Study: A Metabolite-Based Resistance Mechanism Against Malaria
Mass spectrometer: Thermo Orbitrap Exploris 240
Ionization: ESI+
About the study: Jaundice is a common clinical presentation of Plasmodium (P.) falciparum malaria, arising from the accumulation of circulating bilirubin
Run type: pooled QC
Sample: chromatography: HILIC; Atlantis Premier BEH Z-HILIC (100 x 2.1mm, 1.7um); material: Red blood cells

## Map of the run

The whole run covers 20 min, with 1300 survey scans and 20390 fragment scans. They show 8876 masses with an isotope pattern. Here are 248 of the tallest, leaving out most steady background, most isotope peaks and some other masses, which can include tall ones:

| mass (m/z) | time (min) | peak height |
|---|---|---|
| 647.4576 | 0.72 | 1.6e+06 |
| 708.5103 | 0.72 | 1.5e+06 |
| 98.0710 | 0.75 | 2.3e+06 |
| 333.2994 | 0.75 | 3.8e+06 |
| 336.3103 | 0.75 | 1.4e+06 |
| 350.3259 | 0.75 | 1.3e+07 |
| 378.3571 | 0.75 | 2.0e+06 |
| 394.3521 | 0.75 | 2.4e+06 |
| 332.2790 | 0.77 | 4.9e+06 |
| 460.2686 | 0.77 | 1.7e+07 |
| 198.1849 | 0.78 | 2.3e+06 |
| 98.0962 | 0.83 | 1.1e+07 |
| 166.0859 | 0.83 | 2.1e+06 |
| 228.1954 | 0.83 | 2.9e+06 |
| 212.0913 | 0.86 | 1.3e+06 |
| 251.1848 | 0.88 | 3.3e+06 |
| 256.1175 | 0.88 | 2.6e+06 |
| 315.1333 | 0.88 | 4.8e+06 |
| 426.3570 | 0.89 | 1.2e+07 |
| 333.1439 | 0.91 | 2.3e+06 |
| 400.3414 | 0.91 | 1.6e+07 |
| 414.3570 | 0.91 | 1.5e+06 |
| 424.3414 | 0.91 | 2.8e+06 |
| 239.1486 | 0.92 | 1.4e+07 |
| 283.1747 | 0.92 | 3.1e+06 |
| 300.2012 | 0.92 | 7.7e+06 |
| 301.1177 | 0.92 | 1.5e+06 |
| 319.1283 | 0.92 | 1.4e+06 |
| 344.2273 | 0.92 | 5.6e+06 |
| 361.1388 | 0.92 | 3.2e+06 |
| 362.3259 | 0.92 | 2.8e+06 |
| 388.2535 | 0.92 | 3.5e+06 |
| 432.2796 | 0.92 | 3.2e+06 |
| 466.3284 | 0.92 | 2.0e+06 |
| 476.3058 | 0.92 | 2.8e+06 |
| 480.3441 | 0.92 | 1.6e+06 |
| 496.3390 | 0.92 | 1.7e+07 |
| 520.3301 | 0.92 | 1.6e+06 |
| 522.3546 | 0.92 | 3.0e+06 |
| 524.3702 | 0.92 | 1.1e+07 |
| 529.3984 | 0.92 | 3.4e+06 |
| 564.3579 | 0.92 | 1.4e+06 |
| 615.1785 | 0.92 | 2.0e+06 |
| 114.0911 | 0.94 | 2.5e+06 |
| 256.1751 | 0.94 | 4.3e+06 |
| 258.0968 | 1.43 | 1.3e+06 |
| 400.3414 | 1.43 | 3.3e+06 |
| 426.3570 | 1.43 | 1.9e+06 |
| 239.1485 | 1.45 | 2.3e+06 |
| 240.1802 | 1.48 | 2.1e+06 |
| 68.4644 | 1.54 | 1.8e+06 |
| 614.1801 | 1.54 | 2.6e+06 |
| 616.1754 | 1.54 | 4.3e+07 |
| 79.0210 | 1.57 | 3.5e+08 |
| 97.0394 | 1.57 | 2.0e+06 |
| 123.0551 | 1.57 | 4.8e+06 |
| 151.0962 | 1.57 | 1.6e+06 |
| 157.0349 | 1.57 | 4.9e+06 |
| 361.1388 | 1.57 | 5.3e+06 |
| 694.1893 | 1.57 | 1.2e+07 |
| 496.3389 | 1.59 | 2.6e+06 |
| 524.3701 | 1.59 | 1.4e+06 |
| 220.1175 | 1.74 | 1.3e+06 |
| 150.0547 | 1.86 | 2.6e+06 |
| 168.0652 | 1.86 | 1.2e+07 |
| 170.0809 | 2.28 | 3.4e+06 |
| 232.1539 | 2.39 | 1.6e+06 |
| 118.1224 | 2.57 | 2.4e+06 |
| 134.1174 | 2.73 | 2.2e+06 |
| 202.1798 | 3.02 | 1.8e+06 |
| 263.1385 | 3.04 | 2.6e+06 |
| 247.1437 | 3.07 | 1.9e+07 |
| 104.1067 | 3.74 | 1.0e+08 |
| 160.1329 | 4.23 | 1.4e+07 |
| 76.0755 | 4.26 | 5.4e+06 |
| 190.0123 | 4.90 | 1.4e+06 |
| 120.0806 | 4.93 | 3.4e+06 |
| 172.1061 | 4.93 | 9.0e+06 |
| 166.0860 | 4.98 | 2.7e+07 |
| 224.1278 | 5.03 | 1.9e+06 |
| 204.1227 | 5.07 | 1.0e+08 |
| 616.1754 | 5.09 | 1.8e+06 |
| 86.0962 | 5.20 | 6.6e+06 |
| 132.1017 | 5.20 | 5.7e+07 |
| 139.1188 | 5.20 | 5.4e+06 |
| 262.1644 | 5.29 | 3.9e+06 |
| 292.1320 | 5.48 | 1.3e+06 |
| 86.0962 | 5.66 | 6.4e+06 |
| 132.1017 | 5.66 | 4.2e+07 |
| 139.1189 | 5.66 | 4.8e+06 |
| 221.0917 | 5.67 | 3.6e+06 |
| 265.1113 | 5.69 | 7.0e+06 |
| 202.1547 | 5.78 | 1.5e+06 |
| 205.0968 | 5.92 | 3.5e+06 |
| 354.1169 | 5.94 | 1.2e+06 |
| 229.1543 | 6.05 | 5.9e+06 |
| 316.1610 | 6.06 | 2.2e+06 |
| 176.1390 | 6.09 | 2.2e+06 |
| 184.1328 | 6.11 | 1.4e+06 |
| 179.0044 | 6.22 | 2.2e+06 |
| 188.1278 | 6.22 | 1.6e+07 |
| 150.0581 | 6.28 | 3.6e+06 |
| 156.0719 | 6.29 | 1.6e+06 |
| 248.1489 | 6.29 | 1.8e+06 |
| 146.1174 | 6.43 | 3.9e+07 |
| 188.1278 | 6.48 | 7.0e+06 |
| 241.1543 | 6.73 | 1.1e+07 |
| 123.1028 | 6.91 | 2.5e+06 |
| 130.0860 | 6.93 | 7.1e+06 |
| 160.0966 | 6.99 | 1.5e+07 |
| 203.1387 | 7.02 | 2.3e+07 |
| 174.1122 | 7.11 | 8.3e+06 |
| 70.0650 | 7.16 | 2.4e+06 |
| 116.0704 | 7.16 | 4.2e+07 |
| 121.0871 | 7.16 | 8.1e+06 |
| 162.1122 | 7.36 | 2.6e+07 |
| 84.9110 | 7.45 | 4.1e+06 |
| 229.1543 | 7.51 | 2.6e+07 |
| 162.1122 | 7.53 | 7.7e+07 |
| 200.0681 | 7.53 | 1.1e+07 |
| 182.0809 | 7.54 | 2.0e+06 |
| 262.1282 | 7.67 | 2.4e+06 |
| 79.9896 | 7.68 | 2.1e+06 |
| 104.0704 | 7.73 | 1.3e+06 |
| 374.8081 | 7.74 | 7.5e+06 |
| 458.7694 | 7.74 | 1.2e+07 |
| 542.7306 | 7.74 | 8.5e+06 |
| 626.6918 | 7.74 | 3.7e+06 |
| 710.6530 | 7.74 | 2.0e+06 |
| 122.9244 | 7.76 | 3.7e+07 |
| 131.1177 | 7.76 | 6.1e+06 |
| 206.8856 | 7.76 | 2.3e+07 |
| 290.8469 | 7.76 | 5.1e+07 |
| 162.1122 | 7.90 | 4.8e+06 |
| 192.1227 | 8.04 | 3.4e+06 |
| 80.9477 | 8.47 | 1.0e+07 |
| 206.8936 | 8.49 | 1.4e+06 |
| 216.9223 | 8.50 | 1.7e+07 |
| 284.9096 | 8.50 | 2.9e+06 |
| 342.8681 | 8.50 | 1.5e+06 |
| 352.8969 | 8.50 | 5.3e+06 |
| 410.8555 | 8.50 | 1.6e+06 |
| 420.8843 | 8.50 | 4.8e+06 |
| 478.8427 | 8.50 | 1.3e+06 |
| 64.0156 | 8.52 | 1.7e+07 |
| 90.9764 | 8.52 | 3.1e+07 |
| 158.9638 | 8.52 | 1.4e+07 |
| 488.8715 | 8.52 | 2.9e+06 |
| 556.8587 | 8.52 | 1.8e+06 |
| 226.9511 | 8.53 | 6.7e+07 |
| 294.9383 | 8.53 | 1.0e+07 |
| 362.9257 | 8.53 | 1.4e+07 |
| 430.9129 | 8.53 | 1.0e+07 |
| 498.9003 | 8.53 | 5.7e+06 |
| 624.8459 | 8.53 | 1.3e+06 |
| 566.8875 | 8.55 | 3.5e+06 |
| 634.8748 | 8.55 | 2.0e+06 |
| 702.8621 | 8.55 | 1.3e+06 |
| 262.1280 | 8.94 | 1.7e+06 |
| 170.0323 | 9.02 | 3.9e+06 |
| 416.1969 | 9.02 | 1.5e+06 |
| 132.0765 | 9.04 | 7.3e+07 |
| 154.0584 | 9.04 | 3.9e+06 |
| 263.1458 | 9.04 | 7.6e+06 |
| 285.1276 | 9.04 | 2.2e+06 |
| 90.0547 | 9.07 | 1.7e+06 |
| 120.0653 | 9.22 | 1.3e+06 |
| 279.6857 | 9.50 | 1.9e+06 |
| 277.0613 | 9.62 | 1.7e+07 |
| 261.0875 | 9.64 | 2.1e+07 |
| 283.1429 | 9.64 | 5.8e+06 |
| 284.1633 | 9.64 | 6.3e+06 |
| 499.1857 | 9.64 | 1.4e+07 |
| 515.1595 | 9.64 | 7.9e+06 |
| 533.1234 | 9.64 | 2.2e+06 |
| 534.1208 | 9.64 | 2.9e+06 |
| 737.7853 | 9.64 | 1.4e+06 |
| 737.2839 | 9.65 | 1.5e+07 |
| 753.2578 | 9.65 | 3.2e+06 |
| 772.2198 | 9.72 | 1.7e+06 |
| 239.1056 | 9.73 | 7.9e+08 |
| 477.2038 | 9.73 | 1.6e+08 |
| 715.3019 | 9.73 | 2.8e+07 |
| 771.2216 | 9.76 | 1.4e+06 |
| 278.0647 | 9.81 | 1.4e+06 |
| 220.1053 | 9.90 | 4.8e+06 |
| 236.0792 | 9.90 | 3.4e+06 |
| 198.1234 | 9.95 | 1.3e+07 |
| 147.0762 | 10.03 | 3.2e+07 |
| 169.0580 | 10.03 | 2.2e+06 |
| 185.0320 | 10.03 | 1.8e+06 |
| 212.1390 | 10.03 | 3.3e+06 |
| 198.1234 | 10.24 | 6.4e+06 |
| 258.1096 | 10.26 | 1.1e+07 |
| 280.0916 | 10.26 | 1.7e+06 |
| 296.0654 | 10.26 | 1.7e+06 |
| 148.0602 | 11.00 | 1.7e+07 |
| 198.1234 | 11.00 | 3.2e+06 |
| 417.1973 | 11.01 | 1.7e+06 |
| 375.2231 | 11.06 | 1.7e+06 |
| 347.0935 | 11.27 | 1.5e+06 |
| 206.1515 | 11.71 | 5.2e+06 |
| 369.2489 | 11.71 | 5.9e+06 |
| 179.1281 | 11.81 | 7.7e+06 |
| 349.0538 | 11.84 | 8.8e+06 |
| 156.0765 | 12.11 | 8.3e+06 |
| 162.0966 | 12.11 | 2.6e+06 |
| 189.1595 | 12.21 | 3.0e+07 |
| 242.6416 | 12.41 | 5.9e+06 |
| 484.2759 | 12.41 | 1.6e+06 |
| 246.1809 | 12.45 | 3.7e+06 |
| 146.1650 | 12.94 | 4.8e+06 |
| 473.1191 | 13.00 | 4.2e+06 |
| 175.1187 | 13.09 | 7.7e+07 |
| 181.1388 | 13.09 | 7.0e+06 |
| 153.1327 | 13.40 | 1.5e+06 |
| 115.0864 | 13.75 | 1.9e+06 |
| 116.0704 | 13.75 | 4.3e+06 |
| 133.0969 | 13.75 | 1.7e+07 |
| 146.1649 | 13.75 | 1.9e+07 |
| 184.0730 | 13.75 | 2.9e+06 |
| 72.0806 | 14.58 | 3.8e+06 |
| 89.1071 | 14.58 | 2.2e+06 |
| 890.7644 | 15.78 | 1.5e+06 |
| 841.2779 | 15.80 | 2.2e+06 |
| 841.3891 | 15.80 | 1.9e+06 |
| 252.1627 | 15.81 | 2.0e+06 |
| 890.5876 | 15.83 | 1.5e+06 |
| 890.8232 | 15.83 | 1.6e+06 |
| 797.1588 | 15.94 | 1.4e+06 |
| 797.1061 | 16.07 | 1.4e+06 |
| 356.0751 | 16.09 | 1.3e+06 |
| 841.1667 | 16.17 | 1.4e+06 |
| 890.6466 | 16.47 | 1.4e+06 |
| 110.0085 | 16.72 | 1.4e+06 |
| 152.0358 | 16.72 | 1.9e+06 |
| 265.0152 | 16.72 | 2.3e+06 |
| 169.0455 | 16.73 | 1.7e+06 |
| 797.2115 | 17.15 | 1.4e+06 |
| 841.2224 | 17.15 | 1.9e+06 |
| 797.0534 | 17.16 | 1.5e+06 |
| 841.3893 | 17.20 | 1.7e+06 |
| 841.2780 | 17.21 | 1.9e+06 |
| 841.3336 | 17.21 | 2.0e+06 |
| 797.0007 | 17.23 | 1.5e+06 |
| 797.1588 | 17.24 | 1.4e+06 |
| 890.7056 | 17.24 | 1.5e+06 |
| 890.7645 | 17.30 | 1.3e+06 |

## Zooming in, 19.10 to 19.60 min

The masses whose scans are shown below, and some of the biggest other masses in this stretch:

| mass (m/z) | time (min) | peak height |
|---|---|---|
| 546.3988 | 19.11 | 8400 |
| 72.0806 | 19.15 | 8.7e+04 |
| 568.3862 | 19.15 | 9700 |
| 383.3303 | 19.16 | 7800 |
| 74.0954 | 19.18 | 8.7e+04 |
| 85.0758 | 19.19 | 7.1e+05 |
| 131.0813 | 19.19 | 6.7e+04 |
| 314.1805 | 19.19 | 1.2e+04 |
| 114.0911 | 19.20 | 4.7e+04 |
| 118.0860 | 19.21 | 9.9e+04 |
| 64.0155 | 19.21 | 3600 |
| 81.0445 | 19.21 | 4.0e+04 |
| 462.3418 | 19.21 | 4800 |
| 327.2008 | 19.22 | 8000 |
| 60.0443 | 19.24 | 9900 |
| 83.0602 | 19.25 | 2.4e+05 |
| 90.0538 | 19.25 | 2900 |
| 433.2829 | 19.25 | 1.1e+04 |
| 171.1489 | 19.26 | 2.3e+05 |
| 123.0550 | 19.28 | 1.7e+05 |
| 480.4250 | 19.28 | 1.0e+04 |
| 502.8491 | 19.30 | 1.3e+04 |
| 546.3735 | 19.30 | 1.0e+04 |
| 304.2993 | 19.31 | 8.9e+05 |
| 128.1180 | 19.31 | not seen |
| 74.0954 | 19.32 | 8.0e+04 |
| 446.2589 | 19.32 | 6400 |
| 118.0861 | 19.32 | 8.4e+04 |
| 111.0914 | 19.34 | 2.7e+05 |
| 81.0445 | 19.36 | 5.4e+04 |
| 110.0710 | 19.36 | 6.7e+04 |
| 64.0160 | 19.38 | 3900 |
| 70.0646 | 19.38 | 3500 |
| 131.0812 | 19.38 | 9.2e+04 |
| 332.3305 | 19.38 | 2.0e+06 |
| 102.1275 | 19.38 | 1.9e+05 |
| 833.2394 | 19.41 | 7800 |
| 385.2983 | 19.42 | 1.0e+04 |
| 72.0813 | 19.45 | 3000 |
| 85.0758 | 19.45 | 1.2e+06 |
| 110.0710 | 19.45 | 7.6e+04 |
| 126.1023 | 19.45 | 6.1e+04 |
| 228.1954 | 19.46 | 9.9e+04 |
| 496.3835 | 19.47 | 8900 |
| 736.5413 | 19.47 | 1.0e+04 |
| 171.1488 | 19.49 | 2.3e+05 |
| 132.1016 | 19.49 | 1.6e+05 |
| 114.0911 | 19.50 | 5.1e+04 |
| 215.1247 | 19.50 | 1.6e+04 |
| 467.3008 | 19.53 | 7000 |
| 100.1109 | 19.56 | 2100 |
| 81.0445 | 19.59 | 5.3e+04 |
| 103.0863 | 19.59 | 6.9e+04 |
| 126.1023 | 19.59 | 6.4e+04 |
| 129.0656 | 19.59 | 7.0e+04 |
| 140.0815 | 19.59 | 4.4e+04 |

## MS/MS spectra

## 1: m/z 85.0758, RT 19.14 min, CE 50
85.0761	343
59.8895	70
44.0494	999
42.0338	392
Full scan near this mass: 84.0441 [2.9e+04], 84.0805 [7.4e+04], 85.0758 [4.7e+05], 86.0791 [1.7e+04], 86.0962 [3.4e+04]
The ion is C4H9N2+. Estimated probability 0.95.
Peak formulas, by exact mass: 42.0338 C2H4N+ | 44.0494 C2H6N+ | 85.0761 C4H9N2+ precursor

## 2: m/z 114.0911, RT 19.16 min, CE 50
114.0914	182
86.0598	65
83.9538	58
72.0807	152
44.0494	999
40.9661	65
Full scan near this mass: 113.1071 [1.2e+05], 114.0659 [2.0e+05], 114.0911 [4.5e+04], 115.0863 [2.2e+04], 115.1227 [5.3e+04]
The ion is C6H12NO+. Estimated probability 0.97.
Peak formulas, by exact mass: 44.0494 C2H6N+ | 72.0807 C4H10N+ | 86.0598 C4H8NO+ | 114.0914 C6H12NO+ precursor

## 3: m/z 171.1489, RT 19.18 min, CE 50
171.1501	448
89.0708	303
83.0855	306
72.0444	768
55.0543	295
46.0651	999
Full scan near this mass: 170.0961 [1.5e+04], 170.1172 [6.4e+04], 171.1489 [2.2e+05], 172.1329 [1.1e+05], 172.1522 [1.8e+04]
3-Cyclohexyl-1,1-dimethylurea, CN(C)C(=O)NC1CCCCC1; C9H18N2O, [M+H]+. No standard was run. Estimated probability 0.92. Class: Organic carbonic acids and derivatives.
Peak formulas, by exact mass: 46.0651 C2H8N+ | 55.0543 C4H7+ | 72.0444 C3H6NO+ | 83.0855 C6H11+ (piece *C1CCCCC1) | 89.0708 C3H9N2O+ | 171.1501 C9H19N2O+ precursor
Candidates for C9H18N2O [M+H]+, with the chance of each: 0.92 3-Cyclohexyl-1,1-dimethylurea, CN(C)C(=O)NC1CCCCC1 | 0.08 other

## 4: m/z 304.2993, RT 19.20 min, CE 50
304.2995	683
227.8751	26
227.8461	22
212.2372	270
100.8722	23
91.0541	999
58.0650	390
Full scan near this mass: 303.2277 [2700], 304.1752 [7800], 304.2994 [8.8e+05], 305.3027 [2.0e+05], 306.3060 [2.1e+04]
The ion is C21H38N+. Estimated probability 1.00.
Peak formulas, by exact mass: 58.0650 C3H8N+ | 91.0541 C7H7+ | 212.2372 C14H30N+ | 304.2995 C21H38N+ precursor

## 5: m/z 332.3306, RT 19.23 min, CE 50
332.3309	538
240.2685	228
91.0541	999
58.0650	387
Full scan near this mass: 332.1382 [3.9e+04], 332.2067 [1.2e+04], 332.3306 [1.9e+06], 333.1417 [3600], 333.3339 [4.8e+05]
[M]+ of C23H42N: Benzyl-dimethyl-tetradecylammonium, CCCCCCCCCCCCCC[N+](C)(C)Cc1ccccc1, or an isomer much like it. Estimated probability 0.97.
Peak formulas, by exact mass: 58.0650 C3H8N+ | 91.0541 C7H7+ | 240.2685 C16H34N+ | 332.3309 C23H42N+ precursor

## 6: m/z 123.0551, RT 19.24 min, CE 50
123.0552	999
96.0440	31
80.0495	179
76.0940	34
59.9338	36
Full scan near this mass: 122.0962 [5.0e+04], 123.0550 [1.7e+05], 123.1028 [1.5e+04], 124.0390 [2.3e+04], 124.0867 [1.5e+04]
Likely formula C6H6N2O ([M+H]+, ion C6H7N2O+). Estimated probability 0.96.
Peak formulas, by exact mass: 80.0495 C5H6N+ | 96.0440 C5H6NO+ | 123.0552 C6H7N2O+ precursor

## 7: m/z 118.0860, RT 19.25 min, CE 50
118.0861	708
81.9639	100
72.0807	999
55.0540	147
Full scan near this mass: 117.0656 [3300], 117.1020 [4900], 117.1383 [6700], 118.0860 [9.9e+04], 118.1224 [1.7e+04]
The ion is C5H12NO2+. Estimated probability 1.00.
Peak formulas, by exact mass: 55.0540 C4H7+ | 72.0807 C4H10N+ | 118.0861 C5H12NO2+ precursor

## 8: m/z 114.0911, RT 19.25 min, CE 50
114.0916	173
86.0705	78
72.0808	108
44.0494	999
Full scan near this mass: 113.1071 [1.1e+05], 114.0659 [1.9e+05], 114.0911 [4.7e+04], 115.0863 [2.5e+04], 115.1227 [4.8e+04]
The ion is C6H12NO+. Estimated probability 0.97.
Peak formulas, by exact mass: 44.0494 C2H6N+ | 72.0808 C4H10N+ | 114.0916 C6H12NO+ precursor

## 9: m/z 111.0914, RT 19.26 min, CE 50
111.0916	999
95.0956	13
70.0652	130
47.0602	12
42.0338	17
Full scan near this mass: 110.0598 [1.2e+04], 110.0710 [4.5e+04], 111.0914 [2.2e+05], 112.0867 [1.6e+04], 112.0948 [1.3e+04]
The ion is C6H11N2+. Estimated probability 0.99.
Peak formulas, by exact mass: 42.0338 C2H4N+ | 70.0652 C4H8N+ | 111.0916 C6H11N2+ precursor

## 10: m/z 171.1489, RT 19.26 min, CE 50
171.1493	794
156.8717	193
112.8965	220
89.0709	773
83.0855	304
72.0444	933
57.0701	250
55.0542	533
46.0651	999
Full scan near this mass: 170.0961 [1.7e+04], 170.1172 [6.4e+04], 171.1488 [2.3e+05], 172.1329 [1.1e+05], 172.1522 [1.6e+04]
3-Cyclohexyl-1,1-dimethylurea, CN(C)C(=O)NC1CCCCC1; C9H18N2O, [M+H]+. No standard was run. Estimated probability 0.91.
Peak formulas, by exact mass: 46.0651 C2H8N+ | 55.0542 C4H7+ | 57.0701 C4H9+ | 72.0444 C3H6NO+ | 83.0855 C6H11+ (piece *C1CCCCC1) | 89.0709 C3H9N2O+ | 171.1493 C9H19N2O+ precursor
Candidates for C9H18N2O [M+H]+, with the chance of each: 0.91 3-Cyclohexyl-1,1-dimethylurea, CN(C)C(=O)NC1CCCCC1 | 0.09 other

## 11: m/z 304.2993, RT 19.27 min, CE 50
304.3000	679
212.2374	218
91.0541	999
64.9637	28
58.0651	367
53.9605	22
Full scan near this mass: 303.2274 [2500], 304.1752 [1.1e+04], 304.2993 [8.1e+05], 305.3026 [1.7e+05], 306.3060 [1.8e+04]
The ion is C21H38N+. Estimated probability 1.00. Class: Benzene and substituted derivatives.
Peak formulas, by exact mass: 58.0651 C3H8N+ | 91.0541 C7H7+ | 212.2374 C14H30N+ | 304.3000 C21H38N+ precursor

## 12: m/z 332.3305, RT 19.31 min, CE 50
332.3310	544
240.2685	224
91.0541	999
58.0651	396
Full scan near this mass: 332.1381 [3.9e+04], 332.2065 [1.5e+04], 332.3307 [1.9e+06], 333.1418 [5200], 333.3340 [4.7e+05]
[M]+ of C23H42N: Benzyl-dimethyl-tetradecylammonium, CCCCCCCCCCCCCC[N+](C)(C)Cc1ccccc1, or an isomer much like it. Estimated probability 0.97. Class: Benzene and substituted derivatives.
Peak formulas, by exact mass: 58.0651 C3H8N+ | 91.0541 C7H7+ | 240.2685 C16H34N+ | 332.3310 C23H42N+ precursor

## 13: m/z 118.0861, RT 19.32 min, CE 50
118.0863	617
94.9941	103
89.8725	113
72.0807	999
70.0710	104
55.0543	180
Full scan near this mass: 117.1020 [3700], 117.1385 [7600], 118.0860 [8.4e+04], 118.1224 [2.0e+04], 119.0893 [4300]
The ion is C5H12NO2+. Estimated probability 1.00.
Peak formulas, by exact mass: 55.0543 C4H7+ | 72.0807 C4H10N+ | 118.0863 C5H12NO2+ precursor

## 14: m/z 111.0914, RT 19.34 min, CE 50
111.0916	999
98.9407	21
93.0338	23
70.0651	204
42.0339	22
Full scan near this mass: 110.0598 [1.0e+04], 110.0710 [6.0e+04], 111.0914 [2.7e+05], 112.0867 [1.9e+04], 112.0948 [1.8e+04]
The ion is C6H11N2+. Estimated probability 0.99.
Peak formulas, by exact mass: 42.0339 C2H4N+ | 70.0651 C4H8N+ | 111.0916 C6H11N2+ precursor

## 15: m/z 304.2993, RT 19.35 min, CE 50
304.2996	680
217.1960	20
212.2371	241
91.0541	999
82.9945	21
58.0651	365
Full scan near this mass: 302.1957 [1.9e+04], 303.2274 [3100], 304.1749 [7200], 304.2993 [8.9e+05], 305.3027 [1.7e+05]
The ion is C21H38N+. Estimated probability 1.00.
Peak formulas, by exact mass: 58.0651 C3H8N+ | 91.0541 C7H7+ | 212.2371 C14H30N+ | 304.2996 C21H38N+ precursor

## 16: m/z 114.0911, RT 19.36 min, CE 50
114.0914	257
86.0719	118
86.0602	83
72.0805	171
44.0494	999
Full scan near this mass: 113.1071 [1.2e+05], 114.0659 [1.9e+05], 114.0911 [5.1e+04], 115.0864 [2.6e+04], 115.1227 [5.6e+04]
The ion is C6H12NO+. Estimated probability 0.97.
Peak formulas, by exact mass: 44.0494 C2H6N+ | 72.0805 C4H10N+ | 86.0602 C4H8NO+ | 114.0914 C6H12NO+ precursor

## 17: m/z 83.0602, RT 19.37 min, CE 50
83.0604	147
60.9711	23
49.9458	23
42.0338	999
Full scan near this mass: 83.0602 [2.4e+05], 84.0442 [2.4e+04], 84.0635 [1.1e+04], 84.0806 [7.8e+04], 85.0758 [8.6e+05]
The ion is C4H7N2+. Possibly formed in the source. Estimated probability 0.97.
Peak formulas, by exact mass: 42.0338 C2H4N+ | 83.0604 C4H7N2+ precursor

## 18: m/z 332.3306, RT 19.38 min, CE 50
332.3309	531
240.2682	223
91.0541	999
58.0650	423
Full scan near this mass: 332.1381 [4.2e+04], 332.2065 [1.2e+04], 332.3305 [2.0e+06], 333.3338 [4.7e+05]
[M]+ of C23H42N: Benzyl-dimethyl-tetradecylammonium, CCCCCCCCCCCCCC[N+](C)(C)Cc1ccccc1, or an isomer much like it. Estimated probability 0.96.
Peak formulas, by exact mass: 58.0650 C3H8N+ | 91.0541 C7H7+ | 240.2682 C16H34N+ | 332.3309 C23H42N+ precursor

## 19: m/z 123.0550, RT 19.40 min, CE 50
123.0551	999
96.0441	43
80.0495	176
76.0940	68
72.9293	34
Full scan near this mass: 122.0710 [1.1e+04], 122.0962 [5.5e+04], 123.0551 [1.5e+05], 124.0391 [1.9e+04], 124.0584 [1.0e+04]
Likely formula C6H6N2O ([M+H]+, ion C6H7N2O+). Estimated probability 0.96.
Peak formulas, by exact mass: 80.0495 C5H6N+ | 96.0441 C5H6NO+ | 123.0551 C6H7N2O+ precursor

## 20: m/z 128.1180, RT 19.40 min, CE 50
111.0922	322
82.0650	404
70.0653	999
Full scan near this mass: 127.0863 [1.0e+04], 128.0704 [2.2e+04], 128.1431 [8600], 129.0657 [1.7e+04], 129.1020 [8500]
The ion is C6H14N3+. Estimated probability 1.00.
Peak formulas, by exact mass: 70.0653 C4H8N+ | 82.0650 C5H8N+ | 111.0922 C6H11N2+

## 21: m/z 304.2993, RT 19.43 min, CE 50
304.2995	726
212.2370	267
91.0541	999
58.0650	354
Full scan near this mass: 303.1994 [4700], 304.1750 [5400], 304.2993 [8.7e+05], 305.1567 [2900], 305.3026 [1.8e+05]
The ion is C21H38N+. Estimated probability 1.00.
Peak formulas, by exact mass: 58.0650 C3H8N+ | 91.0541 C7H7+ | 212.2370 C14H30N+ | 304.2995 C21H38N+ precursor

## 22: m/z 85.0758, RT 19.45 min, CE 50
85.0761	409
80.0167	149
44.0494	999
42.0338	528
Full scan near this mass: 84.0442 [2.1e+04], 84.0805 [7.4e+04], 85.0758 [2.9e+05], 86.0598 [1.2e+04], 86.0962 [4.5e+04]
The ion is C4H9N2+. Estimated probability 0.94.
Peak formulas, by exact mass: 42.0338 C2H4N+ | 44.0494 C2H6N+ | 85.0761 C4H9N2+ precursor

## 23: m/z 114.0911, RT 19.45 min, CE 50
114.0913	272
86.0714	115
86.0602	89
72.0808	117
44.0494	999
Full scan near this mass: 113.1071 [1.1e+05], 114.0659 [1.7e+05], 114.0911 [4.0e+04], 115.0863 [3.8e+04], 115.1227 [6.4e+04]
The ion is C6H12NO+. Estimated probability 0.97.
Peak formulas, by exact mass: 44.0494 C2H6N+ | 72.0808 C4H10N+ | 86.0602 C4H8NO+ | 114.0913 C6H12NO+ precursor

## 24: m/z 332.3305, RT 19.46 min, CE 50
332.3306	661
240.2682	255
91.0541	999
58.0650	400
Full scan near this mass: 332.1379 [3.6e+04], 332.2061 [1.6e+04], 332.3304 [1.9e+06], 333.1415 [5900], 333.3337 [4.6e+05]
[M]+ of C23H42N: Benzyl-dimethyl-tetradecylammonium, CCCCCCCCCCCCCC[N+](C)(C)Cc1ccccc1, or an isomer much like it. Estimated probability 0.97.
Peak formulas, by exact mass: 58.0650 C3H8N+ | 91.0541 C7H7+ | 240.2682 C16H34N+ | 332.3306 C23H42N+ precursor

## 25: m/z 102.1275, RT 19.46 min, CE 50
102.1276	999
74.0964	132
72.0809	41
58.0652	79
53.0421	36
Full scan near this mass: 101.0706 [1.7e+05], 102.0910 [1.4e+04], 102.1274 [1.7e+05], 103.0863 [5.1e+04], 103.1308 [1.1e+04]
Likely formula C6H15N ([M+H]+, ion C6H16N+). Estimated probability 0.91.
Peak formulas, by exact mass: 58.0652 C3H8N+ | 72.0809 C4H10N+ | 74.0964 C4H12N+ | 102.1276 C6H16N+ precursor
Candidates for C6H15N [M+H]+, with the chance of each: 0.49 Triethylamine, CCN(CC)CC | 0.51 other

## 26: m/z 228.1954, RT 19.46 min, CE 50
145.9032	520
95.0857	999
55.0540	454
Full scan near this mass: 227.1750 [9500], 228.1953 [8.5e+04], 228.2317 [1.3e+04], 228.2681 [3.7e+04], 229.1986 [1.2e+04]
The ion is C13H26NO2+. Estimated probability 0.98.
Peak formulas, by exact mass: 55.0540 C4H7+ | 95.0857 C7H11+

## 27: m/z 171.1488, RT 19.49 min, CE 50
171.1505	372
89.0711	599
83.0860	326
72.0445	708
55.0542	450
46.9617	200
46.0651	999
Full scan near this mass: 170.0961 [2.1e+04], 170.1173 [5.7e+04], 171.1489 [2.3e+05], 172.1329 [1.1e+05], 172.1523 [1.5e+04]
3-Cyclohexyl-1,1-dimethylurea, CN(C)C(=O)NC1CCCCC1; C9H18N2O, [M+H]+. No standard was run. Estimated probability 0.92. Class: Organic carbonic acids and derivatives.
Peak formulas, by exact mass: 46.0651 C2H8N+ | 55.0542 C4H7+ | 72.0445 C3H6NO+ | 83.0860 C6H11+ (piece *C1CCCCC1) | 89.0711 C3H9N2O+ | 171.1505 C9H19N2O+ precursor
Candidates for C9H18N2O [M+H]+, with the chance of each: 0.92 3-Cyclohexyl-1,1-dimethylurea, CN(C)C(=O)NC1CCCCC1 | 0.08 other

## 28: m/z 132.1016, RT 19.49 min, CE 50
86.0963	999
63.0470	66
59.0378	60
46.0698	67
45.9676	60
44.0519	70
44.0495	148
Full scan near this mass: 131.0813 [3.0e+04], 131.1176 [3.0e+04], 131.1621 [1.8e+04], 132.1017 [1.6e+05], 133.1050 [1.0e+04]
Likely formula C6H13NO2 ([M+H]+, ion C6H14NO2+). Estimated probability 0.96. Class: Carboxylic acids and derivatives.
Peak formulas, by exact mass: 44.0495 C2H6N+ | 86.0963 C5H12N+
Candidates for C6H13NO2 [M+H]+, with the chance of each: 0.25 Leucine, CC(C)CC(N)C(=O)O | 0.75 other

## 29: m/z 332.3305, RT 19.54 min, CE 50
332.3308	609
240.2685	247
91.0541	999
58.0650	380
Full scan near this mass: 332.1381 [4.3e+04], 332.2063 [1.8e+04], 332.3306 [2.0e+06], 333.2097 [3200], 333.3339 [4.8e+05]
The ion is C23H42N+. Estimated probability 1.00.
Peak formulas, by exact mass: 58.0650 C3H8N+ | 91.0541 C7H7+ | 240.2685 C16H34N+ | 332.3308 C23H42N+ precursor

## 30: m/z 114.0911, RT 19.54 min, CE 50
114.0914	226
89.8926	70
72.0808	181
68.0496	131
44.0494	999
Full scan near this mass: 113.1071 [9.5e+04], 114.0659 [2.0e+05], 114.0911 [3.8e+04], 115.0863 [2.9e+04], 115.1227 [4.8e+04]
The ion is C6H12NO+. Estimated probability 0.99.
Peak formulas, by exact mass: 44.0494 C2H6N+ | 68.0496 C4H6N+ | 72.0808 C4H10N+ | 114.0914 C6H12NO+ precursor

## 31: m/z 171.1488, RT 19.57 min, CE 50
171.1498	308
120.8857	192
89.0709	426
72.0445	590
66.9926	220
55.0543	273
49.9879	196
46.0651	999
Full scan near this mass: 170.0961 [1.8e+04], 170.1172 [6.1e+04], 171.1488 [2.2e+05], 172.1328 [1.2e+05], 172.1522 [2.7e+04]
Likely formula C9H18N2O ([M+H]+, ion C9H19N2O+). Estimated probability 0.97.
Peak formulas, by exact mass: 46.0651 C2H8N+ | 55.0543 C4H7+ | 72.0445 C3H6NO+ | 89.0709 C3H9N2O+ | 171.1498 C9H19N2O+ precursor
Candidates for C9H18N2O [M+H]+, with the chance of each: 0.30 3-Cyclohexyl-1,1-dimethylurea, CN(C)C(=O)NC1CCCCC1 | 0.70 other

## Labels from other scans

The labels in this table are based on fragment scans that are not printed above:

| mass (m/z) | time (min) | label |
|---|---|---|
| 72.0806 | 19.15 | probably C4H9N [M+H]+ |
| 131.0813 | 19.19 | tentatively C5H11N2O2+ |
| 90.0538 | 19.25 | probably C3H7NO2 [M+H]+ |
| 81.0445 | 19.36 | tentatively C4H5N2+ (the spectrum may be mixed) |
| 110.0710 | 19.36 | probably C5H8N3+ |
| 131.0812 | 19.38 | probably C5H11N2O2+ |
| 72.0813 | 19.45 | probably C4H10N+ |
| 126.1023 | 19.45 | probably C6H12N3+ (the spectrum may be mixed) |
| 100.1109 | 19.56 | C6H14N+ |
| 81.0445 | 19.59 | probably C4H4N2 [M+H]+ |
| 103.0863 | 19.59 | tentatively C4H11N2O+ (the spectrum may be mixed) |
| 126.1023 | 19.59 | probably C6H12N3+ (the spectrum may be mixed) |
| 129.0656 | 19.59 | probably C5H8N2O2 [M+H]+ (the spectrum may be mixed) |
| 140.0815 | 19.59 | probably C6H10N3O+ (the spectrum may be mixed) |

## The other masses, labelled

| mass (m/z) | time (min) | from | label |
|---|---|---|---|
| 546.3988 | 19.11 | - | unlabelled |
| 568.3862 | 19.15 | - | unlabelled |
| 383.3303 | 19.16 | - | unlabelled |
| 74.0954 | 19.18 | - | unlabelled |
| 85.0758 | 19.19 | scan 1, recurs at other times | C4H9N2+ (perhaps background, or a peak's tail) |
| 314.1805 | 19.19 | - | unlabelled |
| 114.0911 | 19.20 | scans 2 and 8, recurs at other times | C6H12NO+ (perhaps background, or a peak's tail) |
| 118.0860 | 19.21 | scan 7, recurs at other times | C5H12NO2+ (perhaps background, or a peak's tail) |
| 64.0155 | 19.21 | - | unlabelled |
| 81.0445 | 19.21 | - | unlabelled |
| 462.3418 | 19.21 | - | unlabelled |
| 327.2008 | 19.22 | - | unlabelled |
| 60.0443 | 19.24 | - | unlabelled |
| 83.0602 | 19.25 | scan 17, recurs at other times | C4H7N2+ (perhaps background, or a peak's tail) |
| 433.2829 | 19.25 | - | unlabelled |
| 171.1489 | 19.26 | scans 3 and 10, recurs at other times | 3-Cyclohexyl-1,1-dimethylurea, C9H18N2O [M+H]+ (perhaps background, or a peak's tail) |
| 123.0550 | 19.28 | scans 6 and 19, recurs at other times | probably C6H6N2O [M+H]+ (perhaps background, or a peak's tail) |
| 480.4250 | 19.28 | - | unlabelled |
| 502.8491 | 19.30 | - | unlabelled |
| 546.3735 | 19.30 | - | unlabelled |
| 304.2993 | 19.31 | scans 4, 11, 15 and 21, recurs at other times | C21H38N+ (perhaps background, or a peak's tail) |
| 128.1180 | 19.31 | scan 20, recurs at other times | C6H14N3+ (not in the survey scan, so doubtful) (perhaps background, or a peak's tail) |
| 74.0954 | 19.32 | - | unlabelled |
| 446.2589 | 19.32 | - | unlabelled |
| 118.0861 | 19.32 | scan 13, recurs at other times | C5H12NO2+ (perhaps background, or a peak's tail) |
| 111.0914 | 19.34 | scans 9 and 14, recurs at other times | C6H11N2+ (perhaps background, or a peak's tail) |
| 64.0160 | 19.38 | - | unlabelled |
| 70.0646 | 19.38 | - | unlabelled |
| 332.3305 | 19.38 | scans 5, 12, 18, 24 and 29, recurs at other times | Benzyl-dimethyl-tetradecylammonium or an isomer, C23H42N [M]+, usually a lab contaminant (perhaps background, or a peak's tail) |
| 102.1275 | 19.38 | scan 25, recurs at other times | probably C6H15N [M+H]+ (perhaps background, or a peak's tail) |
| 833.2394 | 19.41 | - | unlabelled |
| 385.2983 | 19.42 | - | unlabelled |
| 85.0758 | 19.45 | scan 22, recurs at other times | C4H9N2+ (perhaps background, or a peak's tail) |
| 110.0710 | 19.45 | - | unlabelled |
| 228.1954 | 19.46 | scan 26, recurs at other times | C13H26NO2+ (perhaps background, or a peak's tail) |
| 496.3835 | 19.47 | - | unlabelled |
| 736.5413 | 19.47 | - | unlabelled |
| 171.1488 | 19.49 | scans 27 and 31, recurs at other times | 3-Cyclohexyl-1,1-dimethylurea, C9H18N2O [M+H]+ (perhaps background, or a peak's tail) |
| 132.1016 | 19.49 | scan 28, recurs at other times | probably C6H13NO2 [M+H]+ (perhaps background, or a peak's tail) |
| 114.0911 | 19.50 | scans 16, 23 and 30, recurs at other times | C6H12NO+ (perhaps background, or a peak's tail) |
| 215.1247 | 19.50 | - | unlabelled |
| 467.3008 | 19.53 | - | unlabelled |